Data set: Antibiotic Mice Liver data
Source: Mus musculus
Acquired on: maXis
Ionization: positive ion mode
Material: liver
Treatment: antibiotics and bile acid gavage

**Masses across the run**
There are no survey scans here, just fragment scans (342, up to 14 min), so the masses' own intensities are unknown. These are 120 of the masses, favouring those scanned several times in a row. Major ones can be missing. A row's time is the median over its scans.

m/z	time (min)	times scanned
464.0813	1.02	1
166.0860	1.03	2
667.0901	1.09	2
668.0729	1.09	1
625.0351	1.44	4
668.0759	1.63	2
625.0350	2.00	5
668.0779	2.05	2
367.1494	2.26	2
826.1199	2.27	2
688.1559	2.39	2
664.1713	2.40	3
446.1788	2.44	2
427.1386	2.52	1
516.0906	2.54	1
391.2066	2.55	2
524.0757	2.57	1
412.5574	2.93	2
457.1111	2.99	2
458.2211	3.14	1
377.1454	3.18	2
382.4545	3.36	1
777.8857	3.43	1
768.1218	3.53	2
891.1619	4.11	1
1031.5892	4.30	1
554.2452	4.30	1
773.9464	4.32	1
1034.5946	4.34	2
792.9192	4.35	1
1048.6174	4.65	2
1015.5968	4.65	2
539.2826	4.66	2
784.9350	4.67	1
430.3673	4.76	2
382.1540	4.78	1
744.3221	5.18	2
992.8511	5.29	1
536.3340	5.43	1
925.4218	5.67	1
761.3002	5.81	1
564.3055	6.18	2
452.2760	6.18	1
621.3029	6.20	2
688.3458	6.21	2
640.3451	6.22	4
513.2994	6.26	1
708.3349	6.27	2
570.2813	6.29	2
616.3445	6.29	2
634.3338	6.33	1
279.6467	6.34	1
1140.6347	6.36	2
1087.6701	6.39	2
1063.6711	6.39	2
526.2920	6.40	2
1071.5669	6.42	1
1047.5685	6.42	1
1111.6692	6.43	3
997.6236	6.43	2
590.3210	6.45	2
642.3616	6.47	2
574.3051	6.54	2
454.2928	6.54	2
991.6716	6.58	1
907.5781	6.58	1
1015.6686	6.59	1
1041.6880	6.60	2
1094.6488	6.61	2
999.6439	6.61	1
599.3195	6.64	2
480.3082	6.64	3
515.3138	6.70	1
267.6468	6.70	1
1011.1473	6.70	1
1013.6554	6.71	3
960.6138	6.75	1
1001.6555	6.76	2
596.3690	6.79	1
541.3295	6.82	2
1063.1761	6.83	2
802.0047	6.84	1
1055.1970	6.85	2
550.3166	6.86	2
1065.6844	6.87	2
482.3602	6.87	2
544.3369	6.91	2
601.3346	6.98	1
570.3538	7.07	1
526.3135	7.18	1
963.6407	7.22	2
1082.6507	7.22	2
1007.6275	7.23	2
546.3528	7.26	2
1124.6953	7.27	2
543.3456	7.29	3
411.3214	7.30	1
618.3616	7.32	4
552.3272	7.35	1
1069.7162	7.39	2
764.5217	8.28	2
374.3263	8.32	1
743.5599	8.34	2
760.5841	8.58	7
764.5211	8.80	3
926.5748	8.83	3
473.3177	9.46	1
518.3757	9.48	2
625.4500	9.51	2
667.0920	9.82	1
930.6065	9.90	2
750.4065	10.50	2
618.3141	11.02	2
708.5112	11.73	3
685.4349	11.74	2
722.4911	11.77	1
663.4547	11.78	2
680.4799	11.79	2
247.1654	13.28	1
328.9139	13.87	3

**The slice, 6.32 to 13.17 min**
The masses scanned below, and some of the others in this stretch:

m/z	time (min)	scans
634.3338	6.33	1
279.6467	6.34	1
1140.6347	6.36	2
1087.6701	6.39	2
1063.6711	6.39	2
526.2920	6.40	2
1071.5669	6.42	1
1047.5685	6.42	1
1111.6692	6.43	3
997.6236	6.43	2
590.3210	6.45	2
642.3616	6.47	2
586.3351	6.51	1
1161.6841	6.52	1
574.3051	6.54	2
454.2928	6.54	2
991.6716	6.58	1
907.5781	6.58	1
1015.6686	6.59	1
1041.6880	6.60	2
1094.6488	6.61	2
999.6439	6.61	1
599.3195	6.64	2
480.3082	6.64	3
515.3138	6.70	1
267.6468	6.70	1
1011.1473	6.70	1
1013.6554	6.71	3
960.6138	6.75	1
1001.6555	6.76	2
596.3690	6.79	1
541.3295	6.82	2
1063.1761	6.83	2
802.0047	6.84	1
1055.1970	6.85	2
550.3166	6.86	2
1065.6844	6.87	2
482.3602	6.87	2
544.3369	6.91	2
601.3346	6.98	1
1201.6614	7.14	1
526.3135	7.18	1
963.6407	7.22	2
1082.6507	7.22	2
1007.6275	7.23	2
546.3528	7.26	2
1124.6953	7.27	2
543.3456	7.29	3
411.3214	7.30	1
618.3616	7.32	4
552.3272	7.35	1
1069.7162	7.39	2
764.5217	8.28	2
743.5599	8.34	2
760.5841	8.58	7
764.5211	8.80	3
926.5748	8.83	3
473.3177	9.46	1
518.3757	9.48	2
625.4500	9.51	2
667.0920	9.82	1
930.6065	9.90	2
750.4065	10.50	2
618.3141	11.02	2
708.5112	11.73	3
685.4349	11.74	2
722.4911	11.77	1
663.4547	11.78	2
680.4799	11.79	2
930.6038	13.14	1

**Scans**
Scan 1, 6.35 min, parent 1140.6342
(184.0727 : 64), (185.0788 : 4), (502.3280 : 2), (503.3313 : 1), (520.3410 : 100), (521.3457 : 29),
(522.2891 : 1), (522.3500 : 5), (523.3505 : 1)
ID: Ion formula probably C60H97NNaO14P2+. This ion alone may not settle the call. Some main peaks are unassigned, so the spectrum may be mixed.

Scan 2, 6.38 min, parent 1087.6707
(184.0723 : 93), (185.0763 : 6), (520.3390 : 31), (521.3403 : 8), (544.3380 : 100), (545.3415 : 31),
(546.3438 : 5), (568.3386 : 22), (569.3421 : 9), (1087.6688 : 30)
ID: Ion formula C56H101N2O14P2+; adduct and structure open. Some main peaks are unassigned, so the spectrum may be mixed.

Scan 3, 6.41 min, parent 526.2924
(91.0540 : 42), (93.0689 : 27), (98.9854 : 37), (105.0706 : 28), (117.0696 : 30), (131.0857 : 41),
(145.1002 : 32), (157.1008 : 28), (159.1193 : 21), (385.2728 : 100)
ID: Ion formula C27H45NO7P+; adduct and structure open. Confidence 0.98. Likely class: Glycerophospholipids.
Peaks:
  385.2728 C25H37O3+
  157.1008 C12H13+
  145.1002 C11H13+
  131.0857 C10H11+
  117.0696 C9H9+
  105.0706 C8H9+
  93.0689 C7H9+
  91.0540 C7H7+

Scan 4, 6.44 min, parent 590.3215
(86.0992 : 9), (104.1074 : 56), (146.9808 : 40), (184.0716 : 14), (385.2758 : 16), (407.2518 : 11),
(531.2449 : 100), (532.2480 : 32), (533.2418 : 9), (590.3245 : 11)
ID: A weak lead: LPC 22:6, C30H50NO7P, [M+Na]+. Confidence 0.61.
Peaks:
  590.3245 C30H50NNaO7P+ (precursor)
  531.2449 C27H41NaO7P+
  385.2758 C28H35N+•
  146.9808 C2H5NaO4P+
  104.1074 C5H14NO+

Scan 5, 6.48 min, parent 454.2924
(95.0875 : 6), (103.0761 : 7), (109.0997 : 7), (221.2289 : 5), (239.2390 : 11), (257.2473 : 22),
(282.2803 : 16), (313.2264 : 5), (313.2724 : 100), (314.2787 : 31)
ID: LPE 16:0, C21H44NO7P, [M+H]+; lysophosphatidylethanolamine by its class-specific fragments. Branching and the place of the chain on the backbone are not determined.
Peaks:
  313.2724 C19H37O3+
  257.2473 C16H33O2+
  103.0761 C5H11O2+

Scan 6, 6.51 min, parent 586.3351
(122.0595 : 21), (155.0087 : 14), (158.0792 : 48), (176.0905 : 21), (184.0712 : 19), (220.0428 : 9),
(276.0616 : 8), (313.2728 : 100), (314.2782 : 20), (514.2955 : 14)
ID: Ion formula probably C26H53NO11P+. This scan alone may not settle the call. Confidence 0.71.
Peaks:
  313.2728 C19H37O3+
  276.0616 C10H15NO6P+
  176.0905 C7H14NO4+
  122.0595 C7H8NO+

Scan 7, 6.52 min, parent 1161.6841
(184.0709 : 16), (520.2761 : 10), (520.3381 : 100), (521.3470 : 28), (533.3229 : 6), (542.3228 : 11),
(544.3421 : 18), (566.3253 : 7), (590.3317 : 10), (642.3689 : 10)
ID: Ion formula probably C60H104N2NaO14P2+. This ion alone may not settle the call. Some main peaks are unassigned, so the spectrum may be mixed.

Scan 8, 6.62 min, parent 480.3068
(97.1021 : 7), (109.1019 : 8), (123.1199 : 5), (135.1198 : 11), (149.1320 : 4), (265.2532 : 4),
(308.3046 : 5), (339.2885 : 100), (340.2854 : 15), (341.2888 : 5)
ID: Lipid: LPE 18:1 (C23H46NO7P, [M+H]+).
Peaks:
  340.2854 C20H38NO3+
  339.2885 C21H39O3+
  265.2532 C18H33O+
  149.1320 C11H17+
  109.1019 C8H13+

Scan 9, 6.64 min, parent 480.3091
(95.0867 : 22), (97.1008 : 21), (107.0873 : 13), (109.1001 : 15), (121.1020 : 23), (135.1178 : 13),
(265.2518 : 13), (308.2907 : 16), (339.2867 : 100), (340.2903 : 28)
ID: Fragments are those of a lysophosphatidylethanolamine. Mass fits LPE 18:1, C23H46NO7P, as [M+H]+.
Peaks:
  339.2867 C21H39O3+
  265.2518 C18H33O+
  109.1001 C8H13+
  97.1008 C7H13+

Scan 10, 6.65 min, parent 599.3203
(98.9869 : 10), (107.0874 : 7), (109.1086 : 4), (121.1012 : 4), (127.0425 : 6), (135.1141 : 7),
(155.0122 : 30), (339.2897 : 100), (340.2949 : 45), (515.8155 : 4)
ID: C27H52O12P+; most likely C27H51O12P as [M+H]+. No structure assigned. Confidence 0.95. Likely class: Glycerophospholipids.
Peaks:
  339.2897 C21H39O3+

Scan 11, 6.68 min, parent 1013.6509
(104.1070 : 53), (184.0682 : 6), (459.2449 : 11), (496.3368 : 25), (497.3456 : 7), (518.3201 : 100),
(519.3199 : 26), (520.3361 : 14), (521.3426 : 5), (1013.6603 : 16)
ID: Ion formula C48H100N2NaO14P2+; adduct and structure open. Confidence 0.99. Likely class: Glycerophospholipids.
Peaks:
  1013.6603 C48H100N2NaO14P2+ (precursor)
  104.1070 C5H14NO+

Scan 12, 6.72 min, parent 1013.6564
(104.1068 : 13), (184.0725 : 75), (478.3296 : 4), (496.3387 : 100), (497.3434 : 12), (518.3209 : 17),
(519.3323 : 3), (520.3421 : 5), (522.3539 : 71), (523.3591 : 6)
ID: Ion formula C48H100N2NaO14P2+; adduct and structure open. Confidence 0.96. Likely class: Glycerophospholipids.
Peaks:
  104.1068 C5H14NO+

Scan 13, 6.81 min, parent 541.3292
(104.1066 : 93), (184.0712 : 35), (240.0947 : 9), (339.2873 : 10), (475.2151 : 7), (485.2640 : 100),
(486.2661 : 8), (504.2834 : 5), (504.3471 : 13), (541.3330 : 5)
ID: Losses from the precursor: C4H8 to 485.2640. Fragments with one fitting formula: 104.1066 C5H14NO+. Possible markers: 104.1066 (choline). Formula: undetermined. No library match.

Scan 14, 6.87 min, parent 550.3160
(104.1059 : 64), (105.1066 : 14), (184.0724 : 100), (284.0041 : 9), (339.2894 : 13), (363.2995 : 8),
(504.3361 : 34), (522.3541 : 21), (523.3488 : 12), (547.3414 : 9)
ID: Ion formula probably C26H49NO9P+. This scan alone may not settle the call. Confidence 0.88.
Peaks:
  363.2995 C20H44O3P+
  339.2894 C21H39O3+
  184.0724 C5H15NO4P+
  104.1059 C5H14NO+

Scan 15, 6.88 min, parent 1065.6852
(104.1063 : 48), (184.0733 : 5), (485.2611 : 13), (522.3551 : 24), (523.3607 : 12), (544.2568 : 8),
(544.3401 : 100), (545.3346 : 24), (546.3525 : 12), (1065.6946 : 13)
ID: Ion formula C52H104N2NaO14P2+; adduct and structure open. Some main peaks are unassigned, so the spectrum may be mixed.

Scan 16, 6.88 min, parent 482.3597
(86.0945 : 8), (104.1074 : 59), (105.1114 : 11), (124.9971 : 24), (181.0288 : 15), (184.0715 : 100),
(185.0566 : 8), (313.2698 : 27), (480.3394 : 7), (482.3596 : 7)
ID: Likely the lipid LPC O-16:0 (C24H52NO6P, [M+H]+). Confidence 0.74.
Peaks:
  482.3596 C24H53NO6P+ (precursor)
  185.0566 C5H14O5P+
  184.0715 C5H15NO4P+
  104.1074 C5H14NO+

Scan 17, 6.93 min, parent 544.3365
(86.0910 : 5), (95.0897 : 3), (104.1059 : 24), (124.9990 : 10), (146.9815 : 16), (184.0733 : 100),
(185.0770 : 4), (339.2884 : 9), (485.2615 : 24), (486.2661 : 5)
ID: Ion formula C26H52NNaO7P+; adduct and structure open. Confidence 0.95. Likely class: Glycerophospholipids.
Peaks:
  485.2615 C23H43NaO7P+
  339.2884 C21H39O3+
  146.9815 C2H5NaO4P+
  104.1059 C5H14NO+

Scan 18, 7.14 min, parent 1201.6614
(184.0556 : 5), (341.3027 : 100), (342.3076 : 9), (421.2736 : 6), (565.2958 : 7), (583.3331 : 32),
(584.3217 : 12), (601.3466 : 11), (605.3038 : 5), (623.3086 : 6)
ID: Ion formula probably C54H107O24P2+. Confidence 0.75.
Peaks:
  421.2736 C28H37O3+
  341.3027 C21H41O3+

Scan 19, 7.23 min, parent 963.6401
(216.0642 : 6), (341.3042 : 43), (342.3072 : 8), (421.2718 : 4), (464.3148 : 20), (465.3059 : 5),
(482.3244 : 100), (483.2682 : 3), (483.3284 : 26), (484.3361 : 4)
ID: Ion formula C46H97N2O14P2+; adduct and structure open. Confidence 0.95. Likely class: Glycerophospholipids.
Peaks:
  484.3361 C23H51NO7P+
  341.3042 C21H41O3+
  216.0642 C12H10NO3+

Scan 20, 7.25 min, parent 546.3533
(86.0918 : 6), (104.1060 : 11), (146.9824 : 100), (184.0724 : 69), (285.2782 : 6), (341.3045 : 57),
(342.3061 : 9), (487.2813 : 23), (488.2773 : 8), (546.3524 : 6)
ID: Likely the lipid LPC 18:0 (C26H54NO7P, [M+Na]+). Confidence 0.77.
Peaks:
  546.3524 C26H54NNaO7P+ (precursor)
  487.2813 C23H45NaO7P+
  341.3045 C21H41O3+
  285.2782 C18H37O2+
  146.9824 C2H5NaO4P+
  104.1060 C5H14NO+

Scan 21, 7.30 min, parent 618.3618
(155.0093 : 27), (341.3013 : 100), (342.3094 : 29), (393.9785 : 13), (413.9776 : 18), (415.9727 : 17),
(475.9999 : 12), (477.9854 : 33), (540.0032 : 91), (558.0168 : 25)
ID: Ion formula probably C27H57NO12P+. Some main peaks are unassigned, so the spectrum may be mixed.

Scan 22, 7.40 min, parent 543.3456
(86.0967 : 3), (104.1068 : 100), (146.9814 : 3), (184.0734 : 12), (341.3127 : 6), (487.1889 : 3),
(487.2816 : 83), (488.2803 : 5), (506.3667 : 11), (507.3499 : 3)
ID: Losses from the precursor: C4H8 to 487.2816. Fragments with one fitting formula: 104.1068 C5H14NO+. Possible markers: 104.1068 (choline). Formula: undetermined. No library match.

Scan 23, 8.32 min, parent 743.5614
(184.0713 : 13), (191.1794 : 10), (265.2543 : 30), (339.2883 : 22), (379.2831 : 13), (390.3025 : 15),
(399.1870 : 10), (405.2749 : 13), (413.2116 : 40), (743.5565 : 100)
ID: Formula: undetermined. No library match.

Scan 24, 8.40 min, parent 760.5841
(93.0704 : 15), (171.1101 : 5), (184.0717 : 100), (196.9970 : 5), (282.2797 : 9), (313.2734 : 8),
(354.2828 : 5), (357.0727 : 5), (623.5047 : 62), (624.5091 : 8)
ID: Fragments are those of a phosphatidylcholine. Mass fits PC 34:1, C42H82NO8P, as [M+H]+.
Peaks:
  623.5047 C41H67O4+
  313.2734 C19H37O3+
  282.2797 C18H36NO+
  184.0717 C5H15NO4P+
  93.0704 C7H9+

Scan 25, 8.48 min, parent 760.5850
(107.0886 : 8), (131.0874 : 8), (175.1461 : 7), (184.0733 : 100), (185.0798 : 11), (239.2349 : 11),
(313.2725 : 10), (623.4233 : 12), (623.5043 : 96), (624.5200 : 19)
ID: Lipid: PC 34:1 (C42H82NO8P, [M+H]+).
Peaks:
  623.5043 C41H67O4+
  313.2725 C19H37O3+
  239.2349 C16H31O+
  185.0798 C9H13O4+
  184.0733 C5H15NO4P+

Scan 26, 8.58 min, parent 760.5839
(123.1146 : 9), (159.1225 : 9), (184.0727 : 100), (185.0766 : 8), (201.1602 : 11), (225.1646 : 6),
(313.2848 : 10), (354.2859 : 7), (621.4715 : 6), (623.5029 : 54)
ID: [M+H]+ of PC 34:1, C42H82NO8P (rule-based lipid annotation).
Peaks:
  184.0727 C5H15NO4P+

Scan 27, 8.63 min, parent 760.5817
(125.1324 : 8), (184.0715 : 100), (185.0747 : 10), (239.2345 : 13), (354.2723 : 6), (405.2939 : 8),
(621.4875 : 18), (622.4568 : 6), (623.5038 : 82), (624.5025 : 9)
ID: Fragments are those of a phosphatidylcholine. Mass fits PC 34:1, C42H82NO8P, as [M+H]+.
Peaks:
  623.5038 C41H67O4+
  621.4875 C34H70O7P+
  184.0715 C5H15NO4P+
  125.1324 C9H17+

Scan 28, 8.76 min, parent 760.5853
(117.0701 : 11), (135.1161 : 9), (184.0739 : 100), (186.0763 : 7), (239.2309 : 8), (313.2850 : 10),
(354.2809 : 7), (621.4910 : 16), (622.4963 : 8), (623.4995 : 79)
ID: Lipid: PC 34:1 (C42H82NO8P, [M+H]+).
Peaks:
  135.1161 C10H15+
  117.0701 C9H9+

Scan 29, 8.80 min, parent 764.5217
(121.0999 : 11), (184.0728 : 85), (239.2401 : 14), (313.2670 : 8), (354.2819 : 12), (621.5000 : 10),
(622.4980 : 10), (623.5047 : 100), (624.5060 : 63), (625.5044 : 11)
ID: Ion formula C43H75NO8P+; adduct and structure open. Confidence 0.99. Likely class: Glycerophospholipids.
Peaks:
  623.5047 C41H67O4+
  621.5000 C38H70O4P+
  184.0728 C5H15NO4P+
  121.0999 C9H13+

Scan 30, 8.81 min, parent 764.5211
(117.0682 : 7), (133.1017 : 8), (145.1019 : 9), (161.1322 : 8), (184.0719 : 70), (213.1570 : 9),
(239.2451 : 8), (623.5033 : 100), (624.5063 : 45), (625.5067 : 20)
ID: Ion formula C43H75NO8P+; adduct and structure open. Confidence 0.99. Likely class: Glycerophospholipids.
Peaks:
  623.5033 C41H67O4+
  184.0719 C5H15NO4P+
  161.1322 C12H17+
  133.1017 C10H13+

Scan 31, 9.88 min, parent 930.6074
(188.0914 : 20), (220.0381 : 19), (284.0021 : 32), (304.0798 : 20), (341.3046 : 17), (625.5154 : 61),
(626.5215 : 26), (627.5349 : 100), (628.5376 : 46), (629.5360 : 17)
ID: C49H89NO13P+; most likely C49H88NO13P as [M+H]+. No structure assigned. Confidence 0.90. Likely class: Glycerophospholipids.
Peaks:
  627.5349 C41H71O4+
  341.3046 C21H41O3+
  188.0914 C8H14NO4+

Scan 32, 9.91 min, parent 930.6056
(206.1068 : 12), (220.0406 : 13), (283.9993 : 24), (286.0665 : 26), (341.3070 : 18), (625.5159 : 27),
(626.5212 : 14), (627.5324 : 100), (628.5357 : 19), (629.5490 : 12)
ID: C49H89NO13P+; most likely C49H88NO13P as [M+H]+. No structure assigned. Confidence 0.92. Likely class: Glycerophospholipids.
Peaks:
  629.5490 C41H73O4+
  627.5324 C41H71O4+
  626.5212 C37H73NO4P+
  341.3070 C24H39N+•
  286.0665 C8H17NO8P+
  283.9993 C3H11NO12P+
Candidates for C49H88NO13P [M+H]+, with the chance of each:
  CCCCCC=CCC=CCC=CCC=CCCCC(=O)OC(COC(=O)CCCCCCCCCCCCCCCCC)COP(=O)(O)OCCNCC1(O)OCC(O)C(O)C1O 0.25
  not listed 0.75

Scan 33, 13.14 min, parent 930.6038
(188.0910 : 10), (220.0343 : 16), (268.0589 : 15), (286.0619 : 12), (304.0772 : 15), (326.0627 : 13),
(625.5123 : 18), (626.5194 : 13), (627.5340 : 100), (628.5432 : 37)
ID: Ion formula probably C49H89NO13P+. Confidence 0.83. Likely class: Glycerophospholipids.
Peaks:
  628.5432 C37H75NO4P+
  627.5340 C41H71O4+
  304.0772 C8H19NO9P+
  286.0619 C15H13NO3P+
  188.0910 C8H14NO4+

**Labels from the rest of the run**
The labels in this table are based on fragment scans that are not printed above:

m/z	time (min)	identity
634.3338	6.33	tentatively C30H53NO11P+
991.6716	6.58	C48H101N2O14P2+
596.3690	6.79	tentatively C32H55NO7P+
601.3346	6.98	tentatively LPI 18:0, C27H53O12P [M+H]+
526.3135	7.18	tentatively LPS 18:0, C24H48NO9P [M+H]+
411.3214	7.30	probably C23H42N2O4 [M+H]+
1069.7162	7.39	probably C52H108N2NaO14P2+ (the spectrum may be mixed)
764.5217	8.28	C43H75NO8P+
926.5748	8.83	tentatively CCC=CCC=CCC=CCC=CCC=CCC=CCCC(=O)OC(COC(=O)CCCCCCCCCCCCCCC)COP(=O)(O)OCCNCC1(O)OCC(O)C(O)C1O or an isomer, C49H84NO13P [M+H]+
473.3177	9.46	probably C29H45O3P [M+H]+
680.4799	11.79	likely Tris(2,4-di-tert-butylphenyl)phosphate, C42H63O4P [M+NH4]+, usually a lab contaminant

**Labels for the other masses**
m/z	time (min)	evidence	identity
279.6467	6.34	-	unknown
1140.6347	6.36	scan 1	tentatively C60H97NNaO14P2+ (the spectrum may be mixed)
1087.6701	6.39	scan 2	probably C56H101N2O14P2+ (the spectrum may be mixed)
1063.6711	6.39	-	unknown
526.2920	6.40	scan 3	C27H45NO7P+
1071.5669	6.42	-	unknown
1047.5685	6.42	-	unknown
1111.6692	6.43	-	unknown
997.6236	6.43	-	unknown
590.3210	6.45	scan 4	tentatively LPC 22:6, C30H50NO7P [M+Na]+
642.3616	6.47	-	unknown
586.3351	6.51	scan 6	tentatively C26H53NO11P+
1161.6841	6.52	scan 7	tentatively C60H104N2NaO14P2+ (the spectrum may be mixed)
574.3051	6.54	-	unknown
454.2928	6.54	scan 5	LPE 16:0, C21H44NO7P [M+H]+
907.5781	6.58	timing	probably [2M+H]+ of the molecule that gives 454.2928 (LPE 16:0)
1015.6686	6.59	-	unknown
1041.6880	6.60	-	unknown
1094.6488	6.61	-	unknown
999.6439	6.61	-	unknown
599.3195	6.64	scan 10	probably C27H51O12P [M+H]+
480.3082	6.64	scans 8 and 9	LPE 18:1, C23H46NO7P [M+H]+
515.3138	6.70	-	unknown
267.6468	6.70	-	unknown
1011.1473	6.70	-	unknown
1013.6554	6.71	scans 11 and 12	C48H100N2NaO14P2+
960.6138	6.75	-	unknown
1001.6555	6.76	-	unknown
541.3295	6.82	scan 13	unknown
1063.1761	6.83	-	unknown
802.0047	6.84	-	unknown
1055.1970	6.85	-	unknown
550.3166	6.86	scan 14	tentatively C26H49NO9P+
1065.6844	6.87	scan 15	probably C52H104N2NaO14P2+ (the spectrum may be mixed)
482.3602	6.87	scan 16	likely LPC O-16:0, C24H52NO6P [M+H]+
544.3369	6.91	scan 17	C26H52NNaO7P+
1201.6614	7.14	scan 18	tentatively C54H107O24P2+
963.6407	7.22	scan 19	C46H97N2O14P2+
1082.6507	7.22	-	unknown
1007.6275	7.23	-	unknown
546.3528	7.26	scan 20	likely LPC 18:0, C26H54NO7P [M+Na]+
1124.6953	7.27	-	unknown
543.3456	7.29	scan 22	unknown
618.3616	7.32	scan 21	tentatively C27H57NO12P+ (the spectrum may be mixed)
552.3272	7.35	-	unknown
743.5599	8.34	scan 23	unknown
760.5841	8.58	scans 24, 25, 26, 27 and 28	PC 34:1, C42H82NO8P [M+H]+
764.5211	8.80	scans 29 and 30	C43H75NO8P+
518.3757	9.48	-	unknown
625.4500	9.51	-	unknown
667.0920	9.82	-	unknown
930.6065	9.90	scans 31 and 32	probably C49H88NO13P [M+H]+
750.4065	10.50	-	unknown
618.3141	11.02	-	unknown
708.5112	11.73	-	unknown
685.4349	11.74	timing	probably [M+Na]+ of the molecule that gives 680.4799 (likely Tris(2,4-di-tert-butylphenyl)phosphate), usually a lab contaminant
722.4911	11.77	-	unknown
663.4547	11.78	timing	probably [M+H]+ of the molecule that gives 680.4799 (likely Tris(2,4-di-tert-butylphenyl)phosphate), usually a lab contaminant
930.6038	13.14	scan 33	tentatively C49H89NO13P+

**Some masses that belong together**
- At 6.54 min, 2 masses probably come from one molecule, LPE 16:0 (C21H44NO7P): 454.2928 [M+H]+ and 907.5781 [2M+H]+.
- At 11.79 min, 3 masses probably come from one molecule, likely Tris(2,4-di-tert-butylphenyl)phosphate (C42H63O4P), usually a lab contaminant: 680.4799 [M+NH4]+, 663.4547 [M+H]+ and 685.4349 [M+Na]+.